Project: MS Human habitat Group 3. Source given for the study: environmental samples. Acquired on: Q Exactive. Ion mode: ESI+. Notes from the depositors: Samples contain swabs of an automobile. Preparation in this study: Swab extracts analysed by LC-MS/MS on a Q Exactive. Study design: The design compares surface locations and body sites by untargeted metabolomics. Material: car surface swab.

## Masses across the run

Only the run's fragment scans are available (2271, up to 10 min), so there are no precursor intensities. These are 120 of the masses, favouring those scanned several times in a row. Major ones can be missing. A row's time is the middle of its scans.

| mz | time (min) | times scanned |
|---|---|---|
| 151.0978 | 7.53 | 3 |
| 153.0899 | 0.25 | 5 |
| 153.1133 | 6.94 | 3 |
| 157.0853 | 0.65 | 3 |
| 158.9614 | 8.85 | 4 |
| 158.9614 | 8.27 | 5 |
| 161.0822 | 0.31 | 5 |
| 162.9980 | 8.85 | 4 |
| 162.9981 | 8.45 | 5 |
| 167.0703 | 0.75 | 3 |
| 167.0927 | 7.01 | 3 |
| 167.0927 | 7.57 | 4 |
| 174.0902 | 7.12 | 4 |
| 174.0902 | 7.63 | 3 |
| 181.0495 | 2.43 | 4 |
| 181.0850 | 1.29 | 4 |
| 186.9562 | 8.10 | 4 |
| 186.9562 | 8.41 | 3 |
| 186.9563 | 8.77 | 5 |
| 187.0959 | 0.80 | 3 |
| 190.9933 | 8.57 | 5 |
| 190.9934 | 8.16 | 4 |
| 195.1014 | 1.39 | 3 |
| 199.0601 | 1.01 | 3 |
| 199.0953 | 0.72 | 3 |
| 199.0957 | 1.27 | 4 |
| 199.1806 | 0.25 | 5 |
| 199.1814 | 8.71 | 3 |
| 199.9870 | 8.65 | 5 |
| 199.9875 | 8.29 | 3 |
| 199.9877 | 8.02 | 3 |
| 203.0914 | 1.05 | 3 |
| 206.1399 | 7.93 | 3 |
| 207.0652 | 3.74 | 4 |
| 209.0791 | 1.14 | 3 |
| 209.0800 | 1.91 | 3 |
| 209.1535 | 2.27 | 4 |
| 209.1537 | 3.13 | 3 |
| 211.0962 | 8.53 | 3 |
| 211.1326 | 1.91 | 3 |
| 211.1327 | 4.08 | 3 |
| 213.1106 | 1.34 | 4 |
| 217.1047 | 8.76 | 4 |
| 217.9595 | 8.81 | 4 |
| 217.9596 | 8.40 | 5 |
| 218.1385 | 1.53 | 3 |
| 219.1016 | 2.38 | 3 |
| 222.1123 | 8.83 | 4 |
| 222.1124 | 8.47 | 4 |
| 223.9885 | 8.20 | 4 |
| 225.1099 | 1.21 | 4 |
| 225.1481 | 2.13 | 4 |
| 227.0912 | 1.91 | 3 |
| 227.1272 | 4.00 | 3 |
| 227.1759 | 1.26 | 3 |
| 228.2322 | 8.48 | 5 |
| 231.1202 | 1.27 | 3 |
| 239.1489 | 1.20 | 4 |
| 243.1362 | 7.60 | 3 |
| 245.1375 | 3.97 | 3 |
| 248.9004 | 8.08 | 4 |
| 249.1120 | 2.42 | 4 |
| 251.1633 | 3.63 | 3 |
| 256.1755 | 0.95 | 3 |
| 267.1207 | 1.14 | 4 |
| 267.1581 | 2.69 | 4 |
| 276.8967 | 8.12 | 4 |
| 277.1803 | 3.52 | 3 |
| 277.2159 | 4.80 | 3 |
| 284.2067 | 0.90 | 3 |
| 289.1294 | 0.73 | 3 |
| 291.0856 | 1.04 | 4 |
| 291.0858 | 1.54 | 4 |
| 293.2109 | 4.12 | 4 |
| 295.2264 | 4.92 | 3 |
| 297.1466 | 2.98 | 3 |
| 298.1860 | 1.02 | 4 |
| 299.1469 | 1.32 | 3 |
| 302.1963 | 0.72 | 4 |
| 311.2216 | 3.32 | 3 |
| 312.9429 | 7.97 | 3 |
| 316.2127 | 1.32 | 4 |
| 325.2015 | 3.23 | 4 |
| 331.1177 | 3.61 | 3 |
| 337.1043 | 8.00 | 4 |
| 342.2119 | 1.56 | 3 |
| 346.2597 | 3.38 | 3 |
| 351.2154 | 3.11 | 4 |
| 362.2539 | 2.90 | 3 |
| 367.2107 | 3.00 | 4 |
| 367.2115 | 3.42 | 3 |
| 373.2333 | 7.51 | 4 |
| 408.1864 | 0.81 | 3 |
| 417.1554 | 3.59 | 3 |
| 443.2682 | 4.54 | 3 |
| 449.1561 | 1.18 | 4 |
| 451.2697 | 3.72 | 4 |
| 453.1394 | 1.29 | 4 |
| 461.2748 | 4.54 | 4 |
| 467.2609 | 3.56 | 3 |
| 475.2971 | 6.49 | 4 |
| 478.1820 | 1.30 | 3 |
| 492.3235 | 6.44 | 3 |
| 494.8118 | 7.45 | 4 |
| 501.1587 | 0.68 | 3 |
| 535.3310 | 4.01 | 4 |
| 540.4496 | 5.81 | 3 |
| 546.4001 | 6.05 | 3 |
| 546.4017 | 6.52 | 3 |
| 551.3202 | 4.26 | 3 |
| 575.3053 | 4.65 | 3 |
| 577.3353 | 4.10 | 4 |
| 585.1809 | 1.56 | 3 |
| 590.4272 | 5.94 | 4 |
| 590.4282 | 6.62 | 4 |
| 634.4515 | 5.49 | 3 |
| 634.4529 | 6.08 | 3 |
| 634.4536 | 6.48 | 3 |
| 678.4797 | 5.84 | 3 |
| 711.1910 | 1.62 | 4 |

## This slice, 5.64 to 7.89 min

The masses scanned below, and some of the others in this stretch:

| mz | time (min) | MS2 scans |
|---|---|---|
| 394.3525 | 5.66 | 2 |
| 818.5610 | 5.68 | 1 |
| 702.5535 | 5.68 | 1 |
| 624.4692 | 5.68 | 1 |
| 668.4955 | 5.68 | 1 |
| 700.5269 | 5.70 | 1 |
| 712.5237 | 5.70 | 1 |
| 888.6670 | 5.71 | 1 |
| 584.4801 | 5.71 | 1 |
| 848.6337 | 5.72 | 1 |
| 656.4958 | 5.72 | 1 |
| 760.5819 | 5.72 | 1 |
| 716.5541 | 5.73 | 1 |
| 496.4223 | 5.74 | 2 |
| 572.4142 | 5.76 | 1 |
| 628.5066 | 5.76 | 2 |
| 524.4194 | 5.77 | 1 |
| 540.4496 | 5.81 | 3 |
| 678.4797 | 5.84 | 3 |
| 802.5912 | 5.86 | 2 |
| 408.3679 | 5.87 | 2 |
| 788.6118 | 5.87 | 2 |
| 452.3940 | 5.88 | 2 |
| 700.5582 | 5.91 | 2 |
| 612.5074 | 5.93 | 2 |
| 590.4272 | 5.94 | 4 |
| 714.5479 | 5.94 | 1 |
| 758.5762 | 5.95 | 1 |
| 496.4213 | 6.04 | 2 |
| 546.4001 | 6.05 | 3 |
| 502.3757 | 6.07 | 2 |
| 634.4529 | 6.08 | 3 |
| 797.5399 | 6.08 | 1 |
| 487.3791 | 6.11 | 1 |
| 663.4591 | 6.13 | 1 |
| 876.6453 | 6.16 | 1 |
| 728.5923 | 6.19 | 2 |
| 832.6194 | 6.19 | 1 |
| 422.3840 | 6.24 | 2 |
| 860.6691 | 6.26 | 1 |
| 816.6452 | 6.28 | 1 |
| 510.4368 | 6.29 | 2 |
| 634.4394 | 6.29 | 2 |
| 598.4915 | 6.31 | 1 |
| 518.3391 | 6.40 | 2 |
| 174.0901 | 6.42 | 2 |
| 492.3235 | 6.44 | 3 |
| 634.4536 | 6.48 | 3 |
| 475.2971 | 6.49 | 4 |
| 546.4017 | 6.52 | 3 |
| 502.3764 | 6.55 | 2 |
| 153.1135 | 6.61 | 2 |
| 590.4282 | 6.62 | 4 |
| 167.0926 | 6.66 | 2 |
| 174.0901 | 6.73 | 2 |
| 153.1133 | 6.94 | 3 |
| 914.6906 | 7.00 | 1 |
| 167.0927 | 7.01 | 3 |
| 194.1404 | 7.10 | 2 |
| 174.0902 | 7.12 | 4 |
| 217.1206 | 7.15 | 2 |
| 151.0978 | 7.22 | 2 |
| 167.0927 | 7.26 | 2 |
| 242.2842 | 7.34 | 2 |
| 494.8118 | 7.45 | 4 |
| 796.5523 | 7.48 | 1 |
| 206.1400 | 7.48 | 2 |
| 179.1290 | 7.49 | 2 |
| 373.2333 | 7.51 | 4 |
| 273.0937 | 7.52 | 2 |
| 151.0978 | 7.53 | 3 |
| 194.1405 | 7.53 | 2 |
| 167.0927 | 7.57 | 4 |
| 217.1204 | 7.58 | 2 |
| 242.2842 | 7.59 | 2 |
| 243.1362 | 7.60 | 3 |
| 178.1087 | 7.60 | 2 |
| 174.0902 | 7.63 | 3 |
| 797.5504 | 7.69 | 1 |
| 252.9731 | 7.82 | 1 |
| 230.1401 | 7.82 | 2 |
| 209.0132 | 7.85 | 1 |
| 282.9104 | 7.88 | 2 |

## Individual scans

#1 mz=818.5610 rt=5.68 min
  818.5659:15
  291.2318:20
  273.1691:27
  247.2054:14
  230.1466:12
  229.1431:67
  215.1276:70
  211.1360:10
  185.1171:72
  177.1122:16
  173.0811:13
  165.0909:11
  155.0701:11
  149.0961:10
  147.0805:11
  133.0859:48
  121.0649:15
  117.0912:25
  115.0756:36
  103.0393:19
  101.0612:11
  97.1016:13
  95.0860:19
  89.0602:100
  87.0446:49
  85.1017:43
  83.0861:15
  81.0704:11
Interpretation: By mass alone: 173.0811 C8H13O4+, 155.0701 C8H11O3+, 149.0961 C10H13O+, 121.0649 C8H9O+, 117.0912 C6H13O2+, 115.0756 C6H11O2+, 103.0393 C4H7O3+, 97.1016 C7H13+, 95.0860 C7H11+, 89.0602 C4H9O2+, 87.0446 C4H7O2+, 85.1017 C6H13+, 83.0861 C6H11+, 81.0704 C6H9+.

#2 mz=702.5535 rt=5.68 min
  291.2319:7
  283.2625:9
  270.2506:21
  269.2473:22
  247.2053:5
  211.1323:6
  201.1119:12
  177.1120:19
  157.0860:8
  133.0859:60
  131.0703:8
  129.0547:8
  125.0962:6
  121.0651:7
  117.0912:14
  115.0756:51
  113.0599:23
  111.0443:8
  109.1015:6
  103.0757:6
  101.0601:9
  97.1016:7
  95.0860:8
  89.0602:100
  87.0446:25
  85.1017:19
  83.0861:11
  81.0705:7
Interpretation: Candidate ion formulas, none certain: C39H76NO9+ 0.20. By mass alone: 157.0860 C8H13O3+, 131.0703 C6H11O3+, 129.0547 C6H9O3+, 121.0651 C8H9O+, 117.0912 C6H13O2+, 115.0756 C6H11O2+, 113.0599 C6H9O2+, 111.0443 C6H7O2+, 109.1015 C8H13+, 103.0757 C5H11O2+, 101.0601 C5H9O2+, 97.1016 C7H13+, 95.0860 C7H11+, 89.0602 C4H9O2+, 87.0446 C4H7O2+, 85.1017 C6H13+, 83.0861 C6H11+, 81.0705 C6H9+.

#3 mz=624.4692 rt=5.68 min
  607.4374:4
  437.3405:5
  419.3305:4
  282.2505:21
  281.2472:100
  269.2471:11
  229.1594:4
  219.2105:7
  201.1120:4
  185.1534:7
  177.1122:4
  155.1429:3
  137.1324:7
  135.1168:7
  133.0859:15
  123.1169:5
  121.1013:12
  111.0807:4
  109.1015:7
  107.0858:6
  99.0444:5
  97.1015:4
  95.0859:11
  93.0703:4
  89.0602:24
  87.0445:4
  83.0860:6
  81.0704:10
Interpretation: Ion C32H66NO10+, likely [M+NH4]+ of C32H62O10; structure open.
Fragment ions:
- m/z 281.2472 C18H33O2+
- m/z 269.2471 C17H33O2+
- m/z 229.1594 C16H21O+
- m/z 219.2105 C16H27+
- m/z 201.1120 C10H17O4+
- m/z 185.1534 C11H21O2+
- m/z 177.1122 C8H17O4+
- m/z 137.1324 C10H17+
- m/z 135.1168 C10H15+
- m/z 123.1169 C9H15+
- m/z 121.1013 C9H13+
- m/z 109.1015 C8H13+
- m/z 107.0858 C8H11+
- m/z 99.0444 C5H7O2+
- m/z 97.1015 C7H13+
- m/z 95.0859 C7H11+
- m/z 89.0602 C4H9O2+
- m/z 83.0860 C6H11+
- m/z 81.0704 C6H9+
Structure candidates for C32H62O10 [M+NH4]+, most likely first:
- CCCCCCC=CCCCCCCCC(=O)OCCOCCOCCOCCOCCOCCOCCOCCO (in silico): 20%
- not listed: 80%

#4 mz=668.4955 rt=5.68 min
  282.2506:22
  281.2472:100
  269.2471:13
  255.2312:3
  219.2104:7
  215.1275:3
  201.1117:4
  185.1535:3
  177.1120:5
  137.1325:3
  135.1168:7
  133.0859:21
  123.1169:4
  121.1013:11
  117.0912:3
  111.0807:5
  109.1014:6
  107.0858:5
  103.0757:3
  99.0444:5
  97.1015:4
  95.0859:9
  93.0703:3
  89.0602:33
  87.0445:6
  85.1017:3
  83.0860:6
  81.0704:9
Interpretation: Ion C34H70NO11+, likely [M+NH4]+ of C34H66O11; structure open.
Fragment ions:
- m/z 281.2472 C18H33O2+
- m/z 269.2471 C17H33O2+
- m/z 219.2104 C16H27+
- m/z 201.1117 C10H17O4+
- m/z 177.1120 C8H17O4+
- m/z 135.1168 C10H15+
- m/z 123.1169 C9H15+
- m/z 121.1013 C9H13+
- m/z 111.0807 C7H11O+
- m/z 109.1014 C8H13+
- m/z 107.0858 C8H11+
- m/z 99.0444 C5H7O2+
- m/z 97.1015 C7H13+
- m/z 95.0859 C7H11+
- m/z 89.0602 C4H9O2+
- m/z 87.0445 C4H7O2+
- m/z 83.0860 C6H11+
- m/z 81.0704 C6H9+
Structure candidates for C34H66O11 [M+NH4]+, most likely first:
- CCCCCCC=CCCCCCCCC(=O)OCCOCCOCCOCCOCCOCCOCCOCCOCCO (in silico): 20%
- not listed: 80%

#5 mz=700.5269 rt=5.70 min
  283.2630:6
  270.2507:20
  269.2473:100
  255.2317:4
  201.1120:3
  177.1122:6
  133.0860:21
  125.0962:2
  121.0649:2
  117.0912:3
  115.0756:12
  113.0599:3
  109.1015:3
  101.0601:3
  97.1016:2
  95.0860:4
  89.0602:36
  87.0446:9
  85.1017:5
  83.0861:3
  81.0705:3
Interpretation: By mass alone: 115.0756 C6H11O2+, 89.0602 C4H9O2+, 87.0446 C4H7O2+, 85.1017 C6H13+.

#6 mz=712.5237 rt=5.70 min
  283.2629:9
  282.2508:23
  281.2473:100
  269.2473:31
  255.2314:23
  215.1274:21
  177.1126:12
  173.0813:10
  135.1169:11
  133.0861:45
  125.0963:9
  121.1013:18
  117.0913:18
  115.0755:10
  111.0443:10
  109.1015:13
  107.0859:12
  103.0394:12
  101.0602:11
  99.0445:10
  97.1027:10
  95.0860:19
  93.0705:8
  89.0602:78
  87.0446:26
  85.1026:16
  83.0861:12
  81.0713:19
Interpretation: By mass alone: 173.0813 C8H13O4+, 135.1169 C10H15+, 121.1013 C9H13+, 117.0913 C6H13O2+, 115.0755 C6H11O2+, 111.0443 C6H7O2+, 109.1015 C8H13+, 107.0859 C8H11+, 103.0394 C4H7O3+, 101.0602 C5H9O2+, 99.0445 C5H7O2+, 95.0860 C7H11+, 93.0705 C7H9+, 89.0602 C4H9O2+, 87.0446 C4H7O2+, 83.0861 C6H11+.

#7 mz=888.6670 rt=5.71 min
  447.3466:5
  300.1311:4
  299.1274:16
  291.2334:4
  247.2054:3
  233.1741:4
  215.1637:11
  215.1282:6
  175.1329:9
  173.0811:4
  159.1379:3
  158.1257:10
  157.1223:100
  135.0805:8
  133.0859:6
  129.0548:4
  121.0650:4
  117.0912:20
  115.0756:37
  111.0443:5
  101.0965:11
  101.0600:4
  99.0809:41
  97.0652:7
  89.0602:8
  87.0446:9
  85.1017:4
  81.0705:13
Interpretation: By mass alone: 157.1223 C9H17O2+, 117.0912 C6H13O2+, 115.0756 C6H11O2+, 101.0965 C6H13O+, 99.0809 C6H11O+, 97.0652 C6H9O+, 89.0602 C4H9O2+, 87.0446 C4H7O2+, 81.0705 C6H9+.

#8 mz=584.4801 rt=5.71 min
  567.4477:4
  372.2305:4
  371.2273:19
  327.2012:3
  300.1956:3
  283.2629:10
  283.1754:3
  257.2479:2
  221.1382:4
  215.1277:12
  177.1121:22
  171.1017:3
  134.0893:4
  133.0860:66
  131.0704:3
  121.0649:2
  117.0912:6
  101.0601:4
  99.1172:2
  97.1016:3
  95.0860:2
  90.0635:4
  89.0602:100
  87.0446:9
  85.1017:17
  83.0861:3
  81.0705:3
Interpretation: By mass alone: 117.0912 C6H13O2+, 89.0602 C4H9O2+, 87.0446 C4H7O2+, 85.1017 C6H13+.

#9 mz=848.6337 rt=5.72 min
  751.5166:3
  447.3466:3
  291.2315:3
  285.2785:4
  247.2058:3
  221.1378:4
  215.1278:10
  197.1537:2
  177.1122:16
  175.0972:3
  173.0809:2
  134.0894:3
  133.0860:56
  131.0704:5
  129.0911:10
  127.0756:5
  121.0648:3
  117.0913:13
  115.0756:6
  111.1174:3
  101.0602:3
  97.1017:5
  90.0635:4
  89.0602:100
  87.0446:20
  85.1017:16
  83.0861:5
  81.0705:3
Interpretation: Ion C42H90NO15+, likely [M+NH4]+ of C42H86O15; structure open. Likely class: Organooxygen compounds.
Fragment ions:
- m/z 285.2785 C18H37O2+
- m/z 215.1278 C11H19O4+
- m/z 177.1122 C8H17O4+
- m/z 131.0704 C6H11O3+
- m/z 129.0911 C7H13O2+
- m/z 127.0756 C7H11O2+
- m/z 117.0913 C6H13O2+
- m/z 115.0756 C6H11O2+
- m/z 97.1017 C7H13+
- m/z 89.0602 C4H9O2+
- m/z 87.0446 C4H7O2+
- m/z 85.1017 C6H13+
- m/z 83.0861 C6H11+
Structure candidates for C42H86O15 [M+NH4]+, most likely first:
- CCCCCCCCCCCCCCOCCOCCOCCOCCOCCOCCOCCOCCOCCOCCOCCOCCOCCOCCO: 47%
- not listed: 53%

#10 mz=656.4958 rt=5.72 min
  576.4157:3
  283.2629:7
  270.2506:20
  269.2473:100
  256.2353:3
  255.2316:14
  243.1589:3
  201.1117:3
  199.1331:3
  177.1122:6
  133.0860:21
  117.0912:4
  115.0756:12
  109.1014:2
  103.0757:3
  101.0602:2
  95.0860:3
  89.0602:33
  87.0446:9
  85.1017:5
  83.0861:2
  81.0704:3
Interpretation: Ion C33H70NO11+, likely [M+NH4]+ of C33H66O11; structure open. Likely class: Fatty Acyls.
Fragment ions:
- m/z 283.2629 C18H35O2+
- m/z 269.2473 C17H33O2+
- m/z 255.2316 C16H31O2+
- m/z 177.1122 C8H17O4+
- m/z 117.0912 C6H13O2+
- m/z 115.0756 C6H11O2+
- m/z 89.0602 C4H9O2+
- m/z 87.0446 C4H7O2+
- m/z 85.1017 C6H13+
Structure candidates for C33H66O11 [M+NH4]+, most likely first:
- CCCCCCCCCCCCCCC(=O)OCCOCCOCCOCCOCCOCCOCCOCCOCCO (in silico): 16%
- CC(C)CCCCCCCCCCCC(=O)OCCOCCOCCOCCOCCOCCOCCOCCOCCO (in silico): 3%
- not listed: 81%

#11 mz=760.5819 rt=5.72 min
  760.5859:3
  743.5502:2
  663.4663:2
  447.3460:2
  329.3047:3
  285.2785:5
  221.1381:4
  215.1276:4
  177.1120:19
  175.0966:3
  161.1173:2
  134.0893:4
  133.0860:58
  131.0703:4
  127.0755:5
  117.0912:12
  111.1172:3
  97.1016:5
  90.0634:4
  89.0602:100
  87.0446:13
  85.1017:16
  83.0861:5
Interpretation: By mass alone: 117.0912 C6H13O2+, 97.1016 C7H13+, 89.0602 C4H9O2+, 87.0446 C4H7O2+, 85.1017 C6H13+.

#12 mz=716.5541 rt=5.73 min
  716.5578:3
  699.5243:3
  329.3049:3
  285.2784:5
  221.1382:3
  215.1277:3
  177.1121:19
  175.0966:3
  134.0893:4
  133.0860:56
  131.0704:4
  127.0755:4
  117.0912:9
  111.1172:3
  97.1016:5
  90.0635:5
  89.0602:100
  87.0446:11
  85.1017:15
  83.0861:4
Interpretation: Ion C36H78NO12+, likely [M+NH4]+ of C36H74O12; structure open. Likely class: Organooxygen compounds.
Fragment ions:
- m/z 716.5578 C36H78NO12+ precursor
- m/z 285.2784 C18H37O2+
- m/z 177.1121 C8H17O4+
- m/z 117.0912 C6H13O2+
- m/z 97.1016 C7H13+
- m/z 89.0602 C4H9O2+
- m/z 87.0446 C4H7O2+
- m/z 85.1017 C6H13+
- m/z 83.0861 C6H11+
Structure candidates for C36H74O12 [M+NH4]+, most likely first:
- CCCCCCCCCCCCCCOCCOCCOCCOCCOCCOCCOCCOCCOCCOCCOCCO: 46%
- not listed: 54%

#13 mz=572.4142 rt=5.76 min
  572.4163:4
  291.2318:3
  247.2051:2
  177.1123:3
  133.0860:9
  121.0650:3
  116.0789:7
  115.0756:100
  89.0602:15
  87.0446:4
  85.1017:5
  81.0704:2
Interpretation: Ion C31H58NO8+, likely [M+NH4]+ of C31H54O8; structure open.
Fragment ions:
- m/z 572.4163 C31H58NO8+ precursor
- m/z 115.0756 C6H11O2+
- m/z 87.0446 C4H7O2+
- m/z 85.1017 C6H13+
Structure candidates for C31H54O8 [M+NH4]+, most likely first:
- CCCCCCCCCc1ccc(OCCOCCOCCOCCOCCOCCOC(=O)CCC)cc1: 20%
- C=COCCOCCOCCOCCOCCOCCOCCOc1ccc(CCCCCCCCC)cc1: 7%
- not listed: 73%

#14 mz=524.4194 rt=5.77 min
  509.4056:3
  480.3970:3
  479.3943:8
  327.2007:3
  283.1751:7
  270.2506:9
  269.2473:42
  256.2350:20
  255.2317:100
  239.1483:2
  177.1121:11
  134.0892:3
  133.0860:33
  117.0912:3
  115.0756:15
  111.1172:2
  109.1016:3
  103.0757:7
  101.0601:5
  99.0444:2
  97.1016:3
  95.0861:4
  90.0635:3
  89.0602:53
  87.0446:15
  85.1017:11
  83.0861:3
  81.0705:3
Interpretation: By mass alone: 115.0756 C6H11O2+, 103.0757 C5H11O2+, 89.0602 C4H9O2+, 87.0446 C4H7O2+, 85.1017 C6H13+.

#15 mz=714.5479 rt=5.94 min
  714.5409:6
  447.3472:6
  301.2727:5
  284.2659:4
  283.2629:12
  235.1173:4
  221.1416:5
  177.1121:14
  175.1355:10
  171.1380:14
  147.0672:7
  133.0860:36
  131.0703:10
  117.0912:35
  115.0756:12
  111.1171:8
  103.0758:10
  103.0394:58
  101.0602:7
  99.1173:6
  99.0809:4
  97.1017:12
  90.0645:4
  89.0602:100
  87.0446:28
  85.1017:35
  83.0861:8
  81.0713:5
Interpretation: By mass alone: 171.1380 C10H19O2+, 147.0672 C7H7N4+, 131.0703 C6H11O3+, 117.0912 C6H13O2+, 115.0756 C6H11O2+, 111.1171 C8H15+, 103.0758 C5H11O2+, 103.0394 C4H7O3+, 101.0602 C5H9O2+, 99.1173 C7H15+, 97.1017 C7H13+, 89.0602 C4H9O2+, 87.0446 C4H7O2+, 85.1017 C6H13+, 83.0861 C6H11+.

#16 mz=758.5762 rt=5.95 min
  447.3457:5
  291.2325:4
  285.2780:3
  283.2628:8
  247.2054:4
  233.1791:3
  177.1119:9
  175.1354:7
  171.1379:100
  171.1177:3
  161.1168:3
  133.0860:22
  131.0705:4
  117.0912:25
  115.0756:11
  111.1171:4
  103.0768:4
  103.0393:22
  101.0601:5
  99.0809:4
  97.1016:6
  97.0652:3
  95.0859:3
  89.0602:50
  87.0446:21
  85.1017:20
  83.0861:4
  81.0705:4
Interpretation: Candidate ion formulas, none certain: C42H80NO10+ 0.55. The first would be C42H79NO10 as [M+H]+. Assuming C42H80NO10+: assigned ions: 291.2325 C19H31O2+, 283.2628 C18H35O2+, 247.2054 C17H27O+, 171.1379 C10H19O2+, 131.0705 C6H11O3+, 117.0912 C6H13O2+, 115.0756 C6H11O2+, 111.1171 C8H15+, 103.0393 C4H7O3+, 101.0601 C5H9O2+, 97.1016 C7H13+, 87.0446 C4H7O2+, 85.1017 C6H13+, 83.0861 C6H11+.

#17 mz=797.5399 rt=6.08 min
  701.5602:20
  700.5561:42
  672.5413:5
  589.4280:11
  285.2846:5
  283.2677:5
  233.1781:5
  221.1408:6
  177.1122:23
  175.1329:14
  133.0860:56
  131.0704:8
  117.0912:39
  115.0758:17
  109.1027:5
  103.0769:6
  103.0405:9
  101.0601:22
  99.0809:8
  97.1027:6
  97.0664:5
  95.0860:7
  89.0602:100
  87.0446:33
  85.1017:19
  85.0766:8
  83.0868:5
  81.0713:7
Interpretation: By mass alone: 131.0704 C6H11O3+, 117.0912 C6H13O2+, 115.0758 C6H11O2+, 101.0601 C5H9O2+, 99.0809 C6H11O+, 95.0860 C7H11+, 89.0602 C4H9O2+, 87.0446 C4H7O2+, 85.1017 C6H13+, 85.0766 C4H9N2+.

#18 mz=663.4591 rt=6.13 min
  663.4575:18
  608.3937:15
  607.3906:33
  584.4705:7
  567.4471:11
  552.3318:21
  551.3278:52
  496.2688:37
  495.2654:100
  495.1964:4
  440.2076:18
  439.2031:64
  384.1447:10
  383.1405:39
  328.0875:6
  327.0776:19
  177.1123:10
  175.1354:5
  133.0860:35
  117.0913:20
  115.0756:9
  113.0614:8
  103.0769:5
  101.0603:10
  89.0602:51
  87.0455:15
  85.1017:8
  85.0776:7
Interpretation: By mass alone: 117.0913 C6H13O2+, 115.0756 C6H11O2+, 101.0603 C5H9O2+, 89.0602 C4H9O2+, 85.1017 C6H13+.

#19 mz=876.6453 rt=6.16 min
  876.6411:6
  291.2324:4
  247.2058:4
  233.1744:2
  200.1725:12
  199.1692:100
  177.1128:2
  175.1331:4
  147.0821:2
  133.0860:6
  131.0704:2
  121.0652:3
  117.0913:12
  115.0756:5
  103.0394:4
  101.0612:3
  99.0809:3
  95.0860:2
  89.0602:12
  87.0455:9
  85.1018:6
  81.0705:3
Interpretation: By mass alone: 117.0913 C6H13O2+, 115.0756 C6H11O2+, 89.0602 C4H9O2+, 85.1018 C6H13+.

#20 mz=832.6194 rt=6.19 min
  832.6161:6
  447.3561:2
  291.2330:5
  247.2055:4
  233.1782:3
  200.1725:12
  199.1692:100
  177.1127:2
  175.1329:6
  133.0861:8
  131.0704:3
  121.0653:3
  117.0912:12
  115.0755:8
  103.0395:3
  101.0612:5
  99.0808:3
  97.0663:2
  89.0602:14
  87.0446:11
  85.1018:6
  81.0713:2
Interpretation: By mass alone: 117.0912 C6H13O2+, 115.0755 C6H11O2+, 89.0602 C4H9O2+, 87.0446 C4H7O2+, 85.1018 C6H13+.

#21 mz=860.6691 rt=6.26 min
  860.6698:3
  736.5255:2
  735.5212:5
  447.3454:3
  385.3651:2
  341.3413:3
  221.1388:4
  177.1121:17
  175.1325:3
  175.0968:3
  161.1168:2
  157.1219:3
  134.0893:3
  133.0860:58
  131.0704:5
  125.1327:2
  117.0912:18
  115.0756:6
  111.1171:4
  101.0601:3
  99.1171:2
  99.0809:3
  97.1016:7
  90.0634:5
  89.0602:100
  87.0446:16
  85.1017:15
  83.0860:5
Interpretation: Tentatively CCCCCCCCCCCCCCCCCCOCCOCCOCCOCCOCCOCCOCCOCCOCCOCCOCCOCCOCCO or a related isomer (C44H90O14, [M+NH4]+). Likely class: Organooxygen compounds.
Fragment ions:
- m/z 860.6698 C44H94NO14+ precursor
- m/z 177.1121 C8H17O4+
- m/z 131.0704 C6H11O3+
- m/z 117.0912 C6H13O2+
- m/z 115.0756 C6H11O2+
- m/z 97.1016 C7H13+
- m/z 89.0602 C4H9O2+
- m/z 87.0446 C4H7O2+
- m/z 85.1017 C6H13+
- m/z 83.0860 C6H11+

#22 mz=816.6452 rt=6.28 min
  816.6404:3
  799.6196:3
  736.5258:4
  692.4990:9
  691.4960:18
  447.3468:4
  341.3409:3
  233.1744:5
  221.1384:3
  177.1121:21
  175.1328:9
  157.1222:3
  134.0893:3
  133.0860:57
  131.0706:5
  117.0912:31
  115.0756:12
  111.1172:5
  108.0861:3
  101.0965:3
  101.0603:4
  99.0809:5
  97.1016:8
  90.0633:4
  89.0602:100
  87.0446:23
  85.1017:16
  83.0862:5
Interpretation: By mass alone: 117.0912 C6H13O2+, 115.0756 C6H11O2+, 97.1016 C7H13+, 89.0602 C4H9O2+, 87.0446 C4H7O2+, 85.1017 C6H13+.

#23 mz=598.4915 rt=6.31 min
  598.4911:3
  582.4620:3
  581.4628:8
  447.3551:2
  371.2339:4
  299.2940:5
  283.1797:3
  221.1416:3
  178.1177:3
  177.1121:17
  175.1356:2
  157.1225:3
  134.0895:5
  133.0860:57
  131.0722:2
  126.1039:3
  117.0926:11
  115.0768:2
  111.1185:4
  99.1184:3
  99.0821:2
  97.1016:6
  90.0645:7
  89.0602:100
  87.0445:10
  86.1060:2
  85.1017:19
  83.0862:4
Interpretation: Tentatively CCCCCCCCCCCCCCCOCCOCCOCCOCCOCCOCCOCCOCCO or a related isomer (C31H64O9, [M+NH4]+). Likely class: Organooxygen compounds.
Fragment ions:
- m/z 598.4911 C31H68NO9+ precursor
- m/z 581.4628 C31H65O9+ loss of NH3
- m/z 299.2940 C19H39O2+
- m/z 97.1016 C7H13+
- m/z 87.0445 C4H7O2+
- m/z 85.1017 C6H13+
- m/z 83.0862 C6H11+

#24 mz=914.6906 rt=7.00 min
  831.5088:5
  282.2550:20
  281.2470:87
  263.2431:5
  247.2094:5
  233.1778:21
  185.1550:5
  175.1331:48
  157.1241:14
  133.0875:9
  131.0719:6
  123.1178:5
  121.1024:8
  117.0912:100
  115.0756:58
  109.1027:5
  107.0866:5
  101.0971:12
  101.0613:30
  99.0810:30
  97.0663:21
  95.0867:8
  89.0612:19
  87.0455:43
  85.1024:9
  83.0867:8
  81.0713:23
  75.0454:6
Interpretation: By mass alone: 117.0912 C6H13O2+, 115.0756 C6H11O2+, 99.0810 C6H11O+.

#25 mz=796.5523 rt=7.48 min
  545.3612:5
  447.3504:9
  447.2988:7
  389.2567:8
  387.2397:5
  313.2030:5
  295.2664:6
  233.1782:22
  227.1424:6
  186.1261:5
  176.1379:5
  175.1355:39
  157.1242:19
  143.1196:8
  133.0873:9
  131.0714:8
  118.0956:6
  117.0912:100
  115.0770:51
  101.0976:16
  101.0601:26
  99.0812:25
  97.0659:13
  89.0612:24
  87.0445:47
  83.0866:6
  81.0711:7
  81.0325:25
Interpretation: By mass alone: 117.0912 C6H13O2+, 101.0601 C5H9O2+, 87.0445 C4H7O2+.

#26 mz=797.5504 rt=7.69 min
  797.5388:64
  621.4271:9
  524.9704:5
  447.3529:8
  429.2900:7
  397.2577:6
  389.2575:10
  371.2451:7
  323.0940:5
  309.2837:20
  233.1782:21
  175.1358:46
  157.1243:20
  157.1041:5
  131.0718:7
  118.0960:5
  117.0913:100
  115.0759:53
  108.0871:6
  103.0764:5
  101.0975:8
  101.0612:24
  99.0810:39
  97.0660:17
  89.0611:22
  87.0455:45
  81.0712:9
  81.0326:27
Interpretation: By mass alone: 117.0913 C6H13O2+, 115.0759 C6H11O2+, 99.0810 C6H11O+.

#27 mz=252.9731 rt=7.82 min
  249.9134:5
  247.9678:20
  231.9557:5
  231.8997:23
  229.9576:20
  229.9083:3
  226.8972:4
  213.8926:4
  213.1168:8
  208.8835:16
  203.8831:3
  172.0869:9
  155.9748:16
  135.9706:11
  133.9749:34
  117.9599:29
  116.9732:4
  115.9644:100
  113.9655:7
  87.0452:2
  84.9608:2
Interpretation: Likely inorganic or metal-containing ion.

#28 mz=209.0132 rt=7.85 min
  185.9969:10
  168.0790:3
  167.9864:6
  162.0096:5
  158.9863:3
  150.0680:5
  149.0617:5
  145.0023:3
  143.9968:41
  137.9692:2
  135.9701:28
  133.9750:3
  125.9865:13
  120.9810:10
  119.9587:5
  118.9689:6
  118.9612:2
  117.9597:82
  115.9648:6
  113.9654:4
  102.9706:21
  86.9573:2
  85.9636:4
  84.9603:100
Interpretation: Likely inorganic or metal-containing ion.

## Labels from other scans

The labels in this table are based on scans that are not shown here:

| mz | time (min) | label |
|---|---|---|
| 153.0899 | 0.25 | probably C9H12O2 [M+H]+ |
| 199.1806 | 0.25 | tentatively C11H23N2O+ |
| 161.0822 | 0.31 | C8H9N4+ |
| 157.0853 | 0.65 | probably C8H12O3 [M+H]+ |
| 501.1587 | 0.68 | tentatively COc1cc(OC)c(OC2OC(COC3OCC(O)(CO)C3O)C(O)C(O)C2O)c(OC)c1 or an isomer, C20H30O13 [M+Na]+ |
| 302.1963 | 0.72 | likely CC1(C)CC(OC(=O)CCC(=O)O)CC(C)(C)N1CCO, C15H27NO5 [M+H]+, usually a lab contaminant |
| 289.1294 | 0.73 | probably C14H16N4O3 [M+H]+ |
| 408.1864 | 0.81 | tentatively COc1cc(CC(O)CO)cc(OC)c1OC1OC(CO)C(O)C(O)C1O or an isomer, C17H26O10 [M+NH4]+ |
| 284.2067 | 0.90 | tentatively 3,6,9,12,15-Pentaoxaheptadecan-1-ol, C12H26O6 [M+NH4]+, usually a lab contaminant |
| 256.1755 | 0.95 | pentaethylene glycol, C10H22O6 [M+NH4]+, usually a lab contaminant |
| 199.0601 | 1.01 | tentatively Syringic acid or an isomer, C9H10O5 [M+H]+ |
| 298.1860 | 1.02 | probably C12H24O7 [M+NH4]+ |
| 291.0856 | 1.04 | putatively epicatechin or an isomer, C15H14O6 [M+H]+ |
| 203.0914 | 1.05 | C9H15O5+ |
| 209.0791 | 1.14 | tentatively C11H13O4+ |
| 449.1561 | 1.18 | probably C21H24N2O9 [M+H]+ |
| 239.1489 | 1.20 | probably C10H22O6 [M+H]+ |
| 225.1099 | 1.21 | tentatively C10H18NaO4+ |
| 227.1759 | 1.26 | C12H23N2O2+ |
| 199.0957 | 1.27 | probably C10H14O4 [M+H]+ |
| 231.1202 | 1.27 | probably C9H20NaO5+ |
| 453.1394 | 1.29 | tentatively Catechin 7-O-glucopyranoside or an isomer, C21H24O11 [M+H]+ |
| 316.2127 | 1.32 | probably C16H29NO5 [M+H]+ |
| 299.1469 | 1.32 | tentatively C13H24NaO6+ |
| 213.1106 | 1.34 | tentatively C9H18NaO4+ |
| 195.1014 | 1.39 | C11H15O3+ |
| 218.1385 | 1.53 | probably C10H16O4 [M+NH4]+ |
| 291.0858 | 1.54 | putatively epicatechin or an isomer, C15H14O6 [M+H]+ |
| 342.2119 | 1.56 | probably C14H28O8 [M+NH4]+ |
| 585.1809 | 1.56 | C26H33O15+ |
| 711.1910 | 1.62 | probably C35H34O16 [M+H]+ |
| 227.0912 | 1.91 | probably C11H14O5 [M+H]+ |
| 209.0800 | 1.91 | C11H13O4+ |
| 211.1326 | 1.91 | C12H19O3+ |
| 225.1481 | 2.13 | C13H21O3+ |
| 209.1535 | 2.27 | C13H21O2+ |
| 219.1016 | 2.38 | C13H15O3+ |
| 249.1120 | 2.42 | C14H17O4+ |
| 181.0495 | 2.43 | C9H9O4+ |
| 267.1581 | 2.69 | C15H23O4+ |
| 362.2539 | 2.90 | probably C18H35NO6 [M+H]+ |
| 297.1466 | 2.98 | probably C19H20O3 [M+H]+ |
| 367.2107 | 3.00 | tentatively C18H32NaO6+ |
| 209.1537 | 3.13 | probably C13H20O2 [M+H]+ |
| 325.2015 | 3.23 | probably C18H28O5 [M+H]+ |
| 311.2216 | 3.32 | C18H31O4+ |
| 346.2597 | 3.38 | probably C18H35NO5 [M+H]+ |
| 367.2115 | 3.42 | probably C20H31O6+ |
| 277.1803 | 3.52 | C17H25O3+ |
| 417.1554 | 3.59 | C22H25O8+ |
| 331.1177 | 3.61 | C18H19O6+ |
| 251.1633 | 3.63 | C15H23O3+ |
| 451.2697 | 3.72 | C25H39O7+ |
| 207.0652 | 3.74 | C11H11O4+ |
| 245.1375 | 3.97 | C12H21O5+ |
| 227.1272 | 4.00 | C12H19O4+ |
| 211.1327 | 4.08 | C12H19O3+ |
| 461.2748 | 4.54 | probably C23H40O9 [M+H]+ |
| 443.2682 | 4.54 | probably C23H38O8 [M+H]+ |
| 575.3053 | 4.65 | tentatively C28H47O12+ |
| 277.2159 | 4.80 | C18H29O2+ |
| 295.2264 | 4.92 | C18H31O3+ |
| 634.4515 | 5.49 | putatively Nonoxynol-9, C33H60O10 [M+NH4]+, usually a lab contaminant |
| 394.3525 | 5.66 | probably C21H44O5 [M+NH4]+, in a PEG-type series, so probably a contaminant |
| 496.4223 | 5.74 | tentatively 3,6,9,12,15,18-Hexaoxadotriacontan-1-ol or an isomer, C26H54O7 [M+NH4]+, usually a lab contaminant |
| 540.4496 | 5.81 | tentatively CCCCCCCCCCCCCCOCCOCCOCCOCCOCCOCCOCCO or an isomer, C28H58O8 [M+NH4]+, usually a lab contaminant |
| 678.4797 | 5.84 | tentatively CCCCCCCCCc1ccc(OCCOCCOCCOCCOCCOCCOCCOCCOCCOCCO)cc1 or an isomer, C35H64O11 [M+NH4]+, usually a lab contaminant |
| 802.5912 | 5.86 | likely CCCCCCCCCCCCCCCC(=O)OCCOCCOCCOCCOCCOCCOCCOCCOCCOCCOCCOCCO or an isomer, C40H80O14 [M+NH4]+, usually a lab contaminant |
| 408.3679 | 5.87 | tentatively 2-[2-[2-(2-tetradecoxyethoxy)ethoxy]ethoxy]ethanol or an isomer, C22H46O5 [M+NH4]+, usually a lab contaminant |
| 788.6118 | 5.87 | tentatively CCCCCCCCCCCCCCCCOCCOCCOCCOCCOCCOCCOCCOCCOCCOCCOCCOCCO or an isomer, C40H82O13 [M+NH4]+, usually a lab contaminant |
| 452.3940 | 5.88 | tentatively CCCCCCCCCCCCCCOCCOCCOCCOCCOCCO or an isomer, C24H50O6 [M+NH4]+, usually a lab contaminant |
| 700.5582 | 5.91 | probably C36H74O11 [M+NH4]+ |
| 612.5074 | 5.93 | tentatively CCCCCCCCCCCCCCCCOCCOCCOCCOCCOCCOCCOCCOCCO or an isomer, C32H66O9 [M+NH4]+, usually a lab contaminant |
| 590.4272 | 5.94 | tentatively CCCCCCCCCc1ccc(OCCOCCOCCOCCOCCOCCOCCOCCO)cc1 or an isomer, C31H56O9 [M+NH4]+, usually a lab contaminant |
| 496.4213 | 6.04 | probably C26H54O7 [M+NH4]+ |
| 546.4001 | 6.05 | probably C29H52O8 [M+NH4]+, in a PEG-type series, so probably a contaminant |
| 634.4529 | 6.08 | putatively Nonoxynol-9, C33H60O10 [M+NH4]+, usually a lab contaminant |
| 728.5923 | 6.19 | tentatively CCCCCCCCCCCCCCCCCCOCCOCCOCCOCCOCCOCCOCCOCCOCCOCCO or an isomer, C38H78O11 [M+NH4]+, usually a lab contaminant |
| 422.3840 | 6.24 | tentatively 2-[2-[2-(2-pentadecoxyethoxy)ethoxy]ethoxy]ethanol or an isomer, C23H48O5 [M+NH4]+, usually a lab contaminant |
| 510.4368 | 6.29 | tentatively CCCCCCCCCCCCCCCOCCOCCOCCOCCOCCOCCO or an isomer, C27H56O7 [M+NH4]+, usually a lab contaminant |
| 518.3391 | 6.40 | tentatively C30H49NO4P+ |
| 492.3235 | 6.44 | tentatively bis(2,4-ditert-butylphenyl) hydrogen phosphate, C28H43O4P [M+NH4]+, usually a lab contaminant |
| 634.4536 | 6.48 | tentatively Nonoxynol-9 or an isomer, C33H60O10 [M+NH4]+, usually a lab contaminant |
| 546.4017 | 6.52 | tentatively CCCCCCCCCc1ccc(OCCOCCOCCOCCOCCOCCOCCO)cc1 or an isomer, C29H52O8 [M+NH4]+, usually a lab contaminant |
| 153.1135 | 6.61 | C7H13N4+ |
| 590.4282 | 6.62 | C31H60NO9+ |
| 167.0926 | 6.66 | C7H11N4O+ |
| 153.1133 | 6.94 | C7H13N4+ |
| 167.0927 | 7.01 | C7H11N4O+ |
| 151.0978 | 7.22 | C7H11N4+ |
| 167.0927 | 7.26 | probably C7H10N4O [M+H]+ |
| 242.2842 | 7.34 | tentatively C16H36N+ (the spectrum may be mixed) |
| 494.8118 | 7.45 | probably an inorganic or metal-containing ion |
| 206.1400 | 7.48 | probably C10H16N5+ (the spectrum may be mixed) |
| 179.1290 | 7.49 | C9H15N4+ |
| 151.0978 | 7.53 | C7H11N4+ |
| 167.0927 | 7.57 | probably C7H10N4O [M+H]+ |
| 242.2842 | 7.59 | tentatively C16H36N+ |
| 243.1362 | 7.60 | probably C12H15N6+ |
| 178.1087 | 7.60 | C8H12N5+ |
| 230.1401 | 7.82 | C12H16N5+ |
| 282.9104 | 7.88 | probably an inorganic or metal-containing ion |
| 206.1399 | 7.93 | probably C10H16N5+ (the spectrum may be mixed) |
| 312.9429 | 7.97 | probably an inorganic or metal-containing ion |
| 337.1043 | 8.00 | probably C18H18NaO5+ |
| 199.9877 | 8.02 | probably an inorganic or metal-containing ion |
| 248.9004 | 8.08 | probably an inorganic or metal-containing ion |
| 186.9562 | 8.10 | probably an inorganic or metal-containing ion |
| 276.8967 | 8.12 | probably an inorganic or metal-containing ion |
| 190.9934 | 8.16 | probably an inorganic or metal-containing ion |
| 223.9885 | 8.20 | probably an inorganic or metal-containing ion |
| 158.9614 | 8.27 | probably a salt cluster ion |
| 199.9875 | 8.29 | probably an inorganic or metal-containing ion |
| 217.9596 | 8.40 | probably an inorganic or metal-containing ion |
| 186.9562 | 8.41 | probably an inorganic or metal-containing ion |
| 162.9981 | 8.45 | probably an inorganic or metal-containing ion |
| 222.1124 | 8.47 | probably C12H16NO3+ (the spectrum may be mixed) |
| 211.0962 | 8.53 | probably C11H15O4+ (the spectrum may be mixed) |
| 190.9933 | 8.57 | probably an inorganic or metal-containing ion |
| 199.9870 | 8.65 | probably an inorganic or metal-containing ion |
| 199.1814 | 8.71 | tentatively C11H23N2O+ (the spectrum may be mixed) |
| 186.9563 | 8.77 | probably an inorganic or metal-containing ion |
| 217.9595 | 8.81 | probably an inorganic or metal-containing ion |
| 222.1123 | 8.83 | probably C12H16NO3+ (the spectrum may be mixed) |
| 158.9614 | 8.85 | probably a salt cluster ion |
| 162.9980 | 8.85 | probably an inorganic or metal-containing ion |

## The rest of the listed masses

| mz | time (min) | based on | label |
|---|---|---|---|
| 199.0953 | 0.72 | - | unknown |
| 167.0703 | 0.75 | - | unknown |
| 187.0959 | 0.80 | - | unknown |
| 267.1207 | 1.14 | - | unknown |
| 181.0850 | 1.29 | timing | probably [M+H-H2O]+ of the molecule that gives 199.0957 (C10H14O4) |
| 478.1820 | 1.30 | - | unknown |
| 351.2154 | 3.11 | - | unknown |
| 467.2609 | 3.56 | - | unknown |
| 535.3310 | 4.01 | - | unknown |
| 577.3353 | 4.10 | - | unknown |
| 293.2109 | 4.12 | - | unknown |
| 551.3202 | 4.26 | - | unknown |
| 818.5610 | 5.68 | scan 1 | unknown |
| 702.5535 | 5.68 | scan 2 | unknown |
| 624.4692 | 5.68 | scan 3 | probably C32H62O10 [M+NH4]+ |
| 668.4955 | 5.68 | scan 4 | probably C34H66O11 [M+NH4]+ |
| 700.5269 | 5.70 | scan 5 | unknown |
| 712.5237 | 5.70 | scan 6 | unknown |
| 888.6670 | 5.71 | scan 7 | unknown |
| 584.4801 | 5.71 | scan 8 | unknown |
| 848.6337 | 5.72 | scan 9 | probably C42H86O15 [M+NH4]+ |
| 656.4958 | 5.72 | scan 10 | probably C33H66O11 [M+NH4]+ |
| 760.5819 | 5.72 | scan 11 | unknown |
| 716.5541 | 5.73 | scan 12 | probably C36H74O12 [M+NH4]+ |
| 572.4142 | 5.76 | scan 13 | probably C31H54O8 [M+NH4]+ |
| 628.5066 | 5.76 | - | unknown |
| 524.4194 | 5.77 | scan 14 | unknown |
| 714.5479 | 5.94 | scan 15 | unknown |
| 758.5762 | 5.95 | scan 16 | unknown |
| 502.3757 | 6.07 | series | likely an ethoxylated polymer, one of a series with steps of C2H4O |
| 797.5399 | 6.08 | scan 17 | unknown |
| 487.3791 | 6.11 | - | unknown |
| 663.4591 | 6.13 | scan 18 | unknown |
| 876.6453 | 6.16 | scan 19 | unknown |
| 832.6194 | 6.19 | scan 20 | unknown |
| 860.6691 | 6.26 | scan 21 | tentatively CCCCCCCCCCCCCCCCCCOCCOCCOCCOCCOCCOCCOCCOCCOCCOCCOCCOCCOCCO or an isomer, C44H90O14 [M+NH4]+, usually a lab contaminant |
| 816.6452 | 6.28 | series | likely an ethoxylated polymer, one of a series with steps of C2H4O |
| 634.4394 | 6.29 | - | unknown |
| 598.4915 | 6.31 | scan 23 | tentatively CCCCCCCCCCCCCCCOCCOCCOCCOCCOCCOCCOCCOCCO or an isomer, C31H64O9 [M+NH4]+, usually a lab contaminant |
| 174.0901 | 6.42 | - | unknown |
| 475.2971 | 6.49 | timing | probably [M+H]+ of the molecule that gives 492.3235 (C28H43O4P), usually a lab contaminant |
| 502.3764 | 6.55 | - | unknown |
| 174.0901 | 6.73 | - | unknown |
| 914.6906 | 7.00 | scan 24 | unknown |
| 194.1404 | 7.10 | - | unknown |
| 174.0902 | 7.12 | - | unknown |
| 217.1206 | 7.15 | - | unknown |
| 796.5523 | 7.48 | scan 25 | unknown |
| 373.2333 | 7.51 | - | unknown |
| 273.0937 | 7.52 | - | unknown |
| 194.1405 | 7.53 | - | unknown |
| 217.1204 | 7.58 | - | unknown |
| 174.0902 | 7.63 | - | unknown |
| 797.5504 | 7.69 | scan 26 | unknown |
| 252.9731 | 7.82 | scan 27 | probably an inorganic or metal-containing ion |
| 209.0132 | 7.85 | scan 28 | probably an inorganic or metal-containing ion |
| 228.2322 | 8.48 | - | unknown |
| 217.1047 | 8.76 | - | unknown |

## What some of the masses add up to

- At 1.27 min, 2 masses probably come from one molecule, C10H14O4: 199.0957 [M+H]+ and 181.0850 [M+H-H2O]+.
- At 6.44 min, 2 masses probably come from one molecule, tentatively bis(2,4-ditert-butylphenyl) hydrogen phosphate (C28H43O4P), usually a lab contaminant: 492.3235 [M+NH4]+ and 475.2971 [M+H]+.